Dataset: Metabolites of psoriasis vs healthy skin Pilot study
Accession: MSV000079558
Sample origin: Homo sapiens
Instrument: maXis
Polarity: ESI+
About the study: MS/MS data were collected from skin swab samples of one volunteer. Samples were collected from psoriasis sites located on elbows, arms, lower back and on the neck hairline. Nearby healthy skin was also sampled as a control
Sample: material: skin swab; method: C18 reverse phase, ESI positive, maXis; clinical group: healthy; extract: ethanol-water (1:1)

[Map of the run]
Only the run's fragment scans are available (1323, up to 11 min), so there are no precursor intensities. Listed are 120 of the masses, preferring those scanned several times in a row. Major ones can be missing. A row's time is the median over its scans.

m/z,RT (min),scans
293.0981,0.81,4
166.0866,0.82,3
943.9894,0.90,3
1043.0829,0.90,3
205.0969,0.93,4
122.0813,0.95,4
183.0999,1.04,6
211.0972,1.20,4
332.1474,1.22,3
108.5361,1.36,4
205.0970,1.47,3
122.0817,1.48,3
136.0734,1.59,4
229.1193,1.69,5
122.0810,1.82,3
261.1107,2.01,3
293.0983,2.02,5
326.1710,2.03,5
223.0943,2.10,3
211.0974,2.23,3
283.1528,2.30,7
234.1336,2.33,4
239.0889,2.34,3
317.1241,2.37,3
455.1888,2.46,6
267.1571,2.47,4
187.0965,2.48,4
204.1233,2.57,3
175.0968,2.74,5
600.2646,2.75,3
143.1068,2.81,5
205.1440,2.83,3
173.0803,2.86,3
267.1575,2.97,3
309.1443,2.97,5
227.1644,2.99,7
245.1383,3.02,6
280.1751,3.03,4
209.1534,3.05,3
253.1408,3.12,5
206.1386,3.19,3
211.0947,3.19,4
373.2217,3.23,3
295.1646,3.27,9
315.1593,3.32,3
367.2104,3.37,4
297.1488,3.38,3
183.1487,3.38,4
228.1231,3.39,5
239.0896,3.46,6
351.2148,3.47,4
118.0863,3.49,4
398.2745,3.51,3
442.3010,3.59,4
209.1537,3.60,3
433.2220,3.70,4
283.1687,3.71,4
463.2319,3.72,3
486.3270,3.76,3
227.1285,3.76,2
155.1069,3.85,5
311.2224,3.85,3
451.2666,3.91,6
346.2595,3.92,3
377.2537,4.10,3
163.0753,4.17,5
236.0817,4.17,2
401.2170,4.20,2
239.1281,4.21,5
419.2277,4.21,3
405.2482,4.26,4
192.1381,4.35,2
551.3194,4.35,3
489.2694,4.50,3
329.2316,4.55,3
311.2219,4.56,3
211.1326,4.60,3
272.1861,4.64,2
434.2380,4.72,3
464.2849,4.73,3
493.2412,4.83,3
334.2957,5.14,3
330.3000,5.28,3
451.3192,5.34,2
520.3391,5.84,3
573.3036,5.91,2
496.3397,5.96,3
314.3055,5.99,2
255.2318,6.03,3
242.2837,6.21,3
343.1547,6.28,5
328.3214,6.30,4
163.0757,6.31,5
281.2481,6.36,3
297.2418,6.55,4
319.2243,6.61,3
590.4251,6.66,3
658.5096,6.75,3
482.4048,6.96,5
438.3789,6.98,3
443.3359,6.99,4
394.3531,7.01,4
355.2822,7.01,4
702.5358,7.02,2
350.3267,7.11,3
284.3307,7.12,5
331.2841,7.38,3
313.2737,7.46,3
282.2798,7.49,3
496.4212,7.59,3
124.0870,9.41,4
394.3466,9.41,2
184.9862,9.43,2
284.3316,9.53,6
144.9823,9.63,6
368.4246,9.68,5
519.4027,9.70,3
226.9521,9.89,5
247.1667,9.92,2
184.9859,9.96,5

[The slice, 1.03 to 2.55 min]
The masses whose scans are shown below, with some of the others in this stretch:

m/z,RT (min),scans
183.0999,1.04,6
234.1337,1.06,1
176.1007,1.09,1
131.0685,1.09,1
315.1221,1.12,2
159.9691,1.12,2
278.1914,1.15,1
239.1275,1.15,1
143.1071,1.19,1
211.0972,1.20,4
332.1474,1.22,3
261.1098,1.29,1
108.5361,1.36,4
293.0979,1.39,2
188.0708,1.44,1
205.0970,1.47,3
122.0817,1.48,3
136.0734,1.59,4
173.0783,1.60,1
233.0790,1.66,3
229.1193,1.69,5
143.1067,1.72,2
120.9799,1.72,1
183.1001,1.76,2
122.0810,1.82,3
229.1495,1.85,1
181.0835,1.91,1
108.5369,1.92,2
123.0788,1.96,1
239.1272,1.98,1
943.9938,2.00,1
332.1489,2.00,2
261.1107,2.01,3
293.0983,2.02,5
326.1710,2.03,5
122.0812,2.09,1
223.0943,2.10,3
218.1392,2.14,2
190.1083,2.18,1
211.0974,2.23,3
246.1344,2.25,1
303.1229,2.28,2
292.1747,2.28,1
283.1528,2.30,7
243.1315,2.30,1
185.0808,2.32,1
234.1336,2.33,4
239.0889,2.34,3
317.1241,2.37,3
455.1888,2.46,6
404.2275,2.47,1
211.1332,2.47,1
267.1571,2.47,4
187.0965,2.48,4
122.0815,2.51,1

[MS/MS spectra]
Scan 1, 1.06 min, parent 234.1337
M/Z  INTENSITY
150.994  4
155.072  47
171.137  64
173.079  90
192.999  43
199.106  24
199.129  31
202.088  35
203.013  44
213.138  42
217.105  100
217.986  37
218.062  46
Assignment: Ion formula probably C10H20NO5+.

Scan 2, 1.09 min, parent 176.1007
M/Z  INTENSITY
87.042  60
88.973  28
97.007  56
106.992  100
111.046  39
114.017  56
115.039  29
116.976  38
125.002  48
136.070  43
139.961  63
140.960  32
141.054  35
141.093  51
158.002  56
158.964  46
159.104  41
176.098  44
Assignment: Small ions: 115.039 C5H7O3+. No confident formula. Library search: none.

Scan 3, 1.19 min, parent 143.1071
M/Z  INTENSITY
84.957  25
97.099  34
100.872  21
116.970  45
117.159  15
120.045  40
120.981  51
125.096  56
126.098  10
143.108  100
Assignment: The ion is C8H15O2+.

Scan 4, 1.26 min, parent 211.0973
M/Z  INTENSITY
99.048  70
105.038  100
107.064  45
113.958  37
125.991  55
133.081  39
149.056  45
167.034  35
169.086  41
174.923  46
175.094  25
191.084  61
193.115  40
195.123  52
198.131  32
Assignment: Ion formula probably C11H15O4+. This scan alone may not settle the call. Much of the strong signal is not assigned to this ion.

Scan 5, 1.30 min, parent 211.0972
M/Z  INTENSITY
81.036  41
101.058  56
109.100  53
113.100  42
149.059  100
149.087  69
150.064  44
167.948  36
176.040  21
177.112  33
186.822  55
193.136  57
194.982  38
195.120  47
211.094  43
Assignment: Ion formula probably C11H15O4+. This scan alone may not settle the call. Much of the strong signal is not assigned to this ion.

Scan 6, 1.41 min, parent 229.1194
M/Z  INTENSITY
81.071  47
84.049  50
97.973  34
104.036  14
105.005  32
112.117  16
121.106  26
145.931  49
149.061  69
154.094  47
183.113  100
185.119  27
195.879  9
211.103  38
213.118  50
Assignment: Mass differences fit CH2O2 to 183.113. Small ions: 81.071 C6H9+. No confident formula. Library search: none.

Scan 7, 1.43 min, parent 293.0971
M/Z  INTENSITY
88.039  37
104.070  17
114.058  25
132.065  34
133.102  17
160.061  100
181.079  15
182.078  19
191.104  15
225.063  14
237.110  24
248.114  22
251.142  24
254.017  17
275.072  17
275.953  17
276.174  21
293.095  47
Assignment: Tentatively EDTA, O=C(O)CN(CCN(CC(=O)O)CC(=O)O)CC(=O)O (C10H16N2O8, [M+H]+).

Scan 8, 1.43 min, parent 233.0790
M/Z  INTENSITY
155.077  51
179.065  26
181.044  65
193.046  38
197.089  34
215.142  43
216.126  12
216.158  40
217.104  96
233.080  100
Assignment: Ion formula probably C11H14NaO4+. Another ion of the same compound would help confirm this. Much of the strong signal is not assigned to this ion.

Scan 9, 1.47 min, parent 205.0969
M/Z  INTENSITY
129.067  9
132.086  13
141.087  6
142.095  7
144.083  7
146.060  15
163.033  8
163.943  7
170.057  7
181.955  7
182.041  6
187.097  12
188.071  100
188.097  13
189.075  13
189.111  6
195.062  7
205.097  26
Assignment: C11H13N2O2+; most likely C11H12N2O2 as [M+H]+. No structure assigned.
Chance of each structure for C11H12N2O2 [M+H]+: Tryptophan, NC(Cc1c[nH]c2ccccc12)C(=O)O (0.30); 2-(1H-indol-3-ylmethylamino)acetic acid, O=C(O)CNCc1c[nH]c2ccccc12 (0.04); other (0.66)
Assigned peaks: 129.067 = C5H9N2O2+ (loss of C6H4); 146.060 = C9H8NO+ (loss of C2H5NO); 188.071 = C11H10NO2+ (loss of NH3); 205.097 = precursor

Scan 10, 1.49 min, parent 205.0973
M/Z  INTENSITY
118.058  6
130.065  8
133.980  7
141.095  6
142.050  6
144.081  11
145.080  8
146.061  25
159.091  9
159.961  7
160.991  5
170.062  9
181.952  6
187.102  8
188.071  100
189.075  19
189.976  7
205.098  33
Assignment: C11H13N2O2+; most likely C11H12N2O2 as [M+H]+. No structure assigned. This scan alone may not settle the call.
Chance of each structure for C11H12N2O2 [M+H]+: Tryptophan, NC(Cc1c[nH]c2ccccc12)C(=O)O (0.27); 2-(1H-indol-3-ylmethylamino)acetic acid, O=C(O)CNCc1c[nH]c2ccccc12 (0.04); other (0.69)
Assigned peaks: 130.065 = C9H8N+ (loss of C2H5NO2); 144.081 = C10H10N+ (loss of CH3NO2); 159.091 = C10H11N2+ (loss of CH2O2); 188.071 = C11H10NO2+ (loss of NH3); 205.098 = precursor

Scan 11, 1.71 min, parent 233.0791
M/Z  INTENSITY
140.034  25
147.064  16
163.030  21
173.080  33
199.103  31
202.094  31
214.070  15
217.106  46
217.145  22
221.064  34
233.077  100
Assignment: Ion formula probably C11H14NaO4+. Another ion of the same compound would help confirm this. Much of the strong signal is not assigned to this ion.

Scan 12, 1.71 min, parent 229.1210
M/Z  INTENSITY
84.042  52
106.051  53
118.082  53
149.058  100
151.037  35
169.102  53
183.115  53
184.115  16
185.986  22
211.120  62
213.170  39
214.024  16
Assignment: Mass differences fit CH2O2 to 183.115. Small ions: 169.102 C13H13+. No confident formula. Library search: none.

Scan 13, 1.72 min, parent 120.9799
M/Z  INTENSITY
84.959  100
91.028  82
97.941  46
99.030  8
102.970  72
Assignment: Mass differences fit H2O to 102.970, 2 H2O to 84.959. No confident formula. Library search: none.

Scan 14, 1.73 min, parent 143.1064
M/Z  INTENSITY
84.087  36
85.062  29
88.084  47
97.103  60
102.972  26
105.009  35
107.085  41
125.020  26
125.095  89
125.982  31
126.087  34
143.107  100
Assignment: C8H15O2+; most likely C8H14O2 as [M+H]+. No structure assigned.

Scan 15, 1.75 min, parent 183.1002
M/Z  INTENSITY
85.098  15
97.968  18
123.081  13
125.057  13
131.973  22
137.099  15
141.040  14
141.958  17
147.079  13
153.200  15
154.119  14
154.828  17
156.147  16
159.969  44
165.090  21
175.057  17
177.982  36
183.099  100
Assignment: Mass differences fit H2O to 165.090, 2 H2O to 147.079. Small ions: 123.081 C8H11O+. No confident formula. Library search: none.

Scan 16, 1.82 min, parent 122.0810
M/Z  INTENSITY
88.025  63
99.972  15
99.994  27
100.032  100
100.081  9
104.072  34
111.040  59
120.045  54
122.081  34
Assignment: Ion formula probably C4H12NO3+. This scan alone may not settle the call. Much of the strong signal is not assigned to this ion.

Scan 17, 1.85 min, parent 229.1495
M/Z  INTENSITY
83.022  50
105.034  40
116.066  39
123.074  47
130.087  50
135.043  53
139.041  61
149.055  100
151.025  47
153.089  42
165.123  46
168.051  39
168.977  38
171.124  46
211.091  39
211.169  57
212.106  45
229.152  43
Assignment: No confident formula. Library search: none.

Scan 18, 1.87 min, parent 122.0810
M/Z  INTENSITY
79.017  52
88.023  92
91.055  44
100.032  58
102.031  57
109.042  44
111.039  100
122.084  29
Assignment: Ion formula probably C4H12NO3+. Much of the strong signal is not assigned to this ion.

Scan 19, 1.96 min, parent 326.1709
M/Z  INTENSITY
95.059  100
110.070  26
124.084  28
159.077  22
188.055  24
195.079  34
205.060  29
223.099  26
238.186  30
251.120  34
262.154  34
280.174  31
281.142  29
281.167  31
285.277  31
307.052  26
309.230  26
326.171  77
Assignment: Mass differences fit CH2O2 + H2O to 262.154. No confident formula. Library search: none.

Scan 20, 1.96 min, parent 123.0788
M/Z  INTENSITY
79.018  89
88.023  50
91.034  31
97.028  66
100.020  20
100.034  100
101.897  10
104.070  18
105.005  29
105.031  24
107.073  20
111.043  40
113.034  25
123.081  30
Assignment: No confident formula. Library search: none.

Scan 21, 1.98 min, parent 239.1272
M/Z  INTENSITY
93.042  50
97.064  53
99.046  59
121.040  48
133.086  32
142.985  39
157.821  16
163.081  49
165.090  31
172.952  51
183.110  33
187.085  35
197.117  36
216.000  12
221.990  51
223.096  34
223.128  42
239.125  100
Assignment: Mass differences fit C2H2O to 197.117. Small ions: 133.086 C6H13O3+. No confident formula. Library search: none.

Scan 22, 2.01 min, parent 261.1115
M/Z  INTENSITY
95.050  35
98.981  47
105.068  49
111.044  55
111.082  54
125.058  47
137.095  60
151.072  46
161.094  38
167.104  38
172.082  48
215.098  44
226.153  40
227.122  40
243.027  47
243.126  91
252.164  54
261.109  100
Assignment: Mass differences fit H2S to 227.122. Small ions: 111.044 C6H7O2+. No confident formula. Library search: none.

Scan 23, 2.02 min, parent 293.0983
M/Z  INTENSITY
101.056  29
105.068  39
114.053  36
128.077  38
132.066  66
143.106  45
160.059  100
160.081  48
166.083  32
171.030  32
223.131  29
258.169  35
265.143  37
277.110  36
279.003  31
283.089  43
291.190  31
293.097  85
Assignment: Tentatively EDTA, O=C(O)CN(CCN(CC(=O)O)CC(=O)O)CC(=O)O (C10H16N2O8, [M+H]+).

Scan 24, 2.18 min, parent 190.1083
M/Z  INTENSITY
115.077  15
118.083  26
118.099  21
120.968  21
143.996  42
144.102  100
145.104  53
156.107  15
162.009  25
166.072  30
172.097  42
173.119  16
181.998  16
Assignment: The ion is C8H16NO4+. This scan alone may not settle the call. Much of the strong signal is not assigned to this ion.

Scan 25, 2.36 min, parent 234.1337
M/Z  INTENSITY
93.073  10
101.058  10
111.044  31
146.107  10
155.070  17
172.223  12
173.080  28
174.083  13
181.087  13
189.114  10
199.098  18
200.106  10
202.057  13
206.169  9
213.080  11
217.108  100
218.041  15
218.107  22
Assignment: The ion is C10H20NO5+.
Assigned peaks: 111.044 = C6H7O2+; 155.070 = C8H11O3+; 173.080 = C8H13O4+ (loss of C2H7NO); 217.108 = C10H17O5+ (loss of NH3)

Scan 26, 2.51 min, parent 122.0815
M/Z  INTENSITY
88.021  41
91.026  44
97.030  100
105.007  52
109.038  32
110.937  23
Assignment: Ion formula probably C4H12NO3+. Much of the strong signal is not assigned to this ion.

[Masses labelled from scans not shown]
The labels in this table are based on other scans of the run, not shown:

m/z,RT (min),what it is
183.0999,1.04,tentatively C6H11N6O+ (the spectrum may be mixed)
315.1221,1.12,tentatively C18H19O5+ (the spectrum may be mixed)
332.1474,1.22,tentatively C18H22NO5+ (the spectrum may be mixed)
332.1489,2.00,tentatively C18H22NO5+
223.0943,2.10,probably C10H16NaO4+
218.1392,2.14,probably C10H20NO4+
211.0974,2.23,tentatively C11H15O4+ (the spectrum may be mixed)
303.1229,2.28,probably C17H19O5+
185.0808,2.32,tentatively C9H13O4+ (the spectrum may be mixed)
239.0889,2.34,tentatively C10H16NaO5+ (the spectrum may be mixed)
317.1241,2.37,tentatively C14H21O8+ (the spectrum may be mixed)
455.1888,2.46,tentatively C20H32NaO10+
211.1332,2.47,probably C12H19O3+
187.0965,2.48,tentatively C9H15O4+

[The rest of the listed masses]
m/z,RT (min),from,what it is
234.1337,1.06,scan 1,tentatively C10H20NO5+
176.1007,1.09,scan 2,unknown
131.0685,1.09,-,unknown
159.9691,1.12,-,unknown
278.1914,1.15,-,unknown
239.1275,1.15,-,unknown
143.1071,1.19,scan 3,probably C8H15O2+
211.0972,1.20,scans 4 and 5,tentatively C11H15O4+ (the spectrum may be mixed)
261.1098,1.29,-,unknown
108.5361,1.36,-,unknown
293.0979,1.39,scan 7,"tentatively EDTA, C10H16N2O8 [M+H]+, usually a lab contaminant"
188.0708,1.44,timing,probably [M+H-NH3]+ of the molecule that gives 205.0970 (C11H12N2O2)
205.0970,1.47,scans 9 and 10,probably C11H12N2O2 [M+H]+
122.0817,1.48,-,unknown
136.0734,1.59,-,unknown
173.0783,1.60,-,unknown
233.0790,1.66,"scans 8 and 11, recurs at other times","tentatively C11H14NaO4+ (the spectrum may be mixed) (perhaps background, or a peak's tail)"
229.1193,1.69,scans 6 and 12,unknown
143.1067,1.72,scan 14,probably C8H14O2 [M+H]+
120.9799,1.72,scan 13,unknown
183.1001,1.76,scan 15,unknown
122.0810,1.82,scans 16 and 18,tentatively C4H12NO3+ (the spectrum may be mixed)
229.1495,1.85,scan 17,unknown
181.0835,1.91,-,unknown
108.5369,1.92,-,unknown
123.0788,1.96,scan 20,unknown
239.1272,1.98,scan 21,unknown
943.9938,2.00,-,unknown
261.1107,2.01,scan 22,unknown
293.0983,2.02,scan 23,"tentatively EDTA, C10H16N2O8 [M+H]+, usually a lab contaminant"
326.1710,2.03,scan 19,unknown
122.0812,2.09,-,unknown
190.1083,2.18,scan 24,probably C8H16NO4+ (the spectrum may be mixed)
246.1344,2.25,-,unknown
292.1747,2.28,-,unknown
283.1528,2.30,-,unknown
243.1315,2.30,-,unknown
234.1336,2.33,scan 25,C10H20NO5+
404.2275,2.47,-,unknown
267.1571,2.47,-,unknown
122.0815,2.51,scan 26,tentatively C4H12NO3+ (the spectrum may be mixed)

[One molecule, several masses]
- At 1.47 min, 2 masses probably come from one molecule, C11H12N2O2: 205.0970 [M+H]+ and 188.0708 [M+H-NH3]+.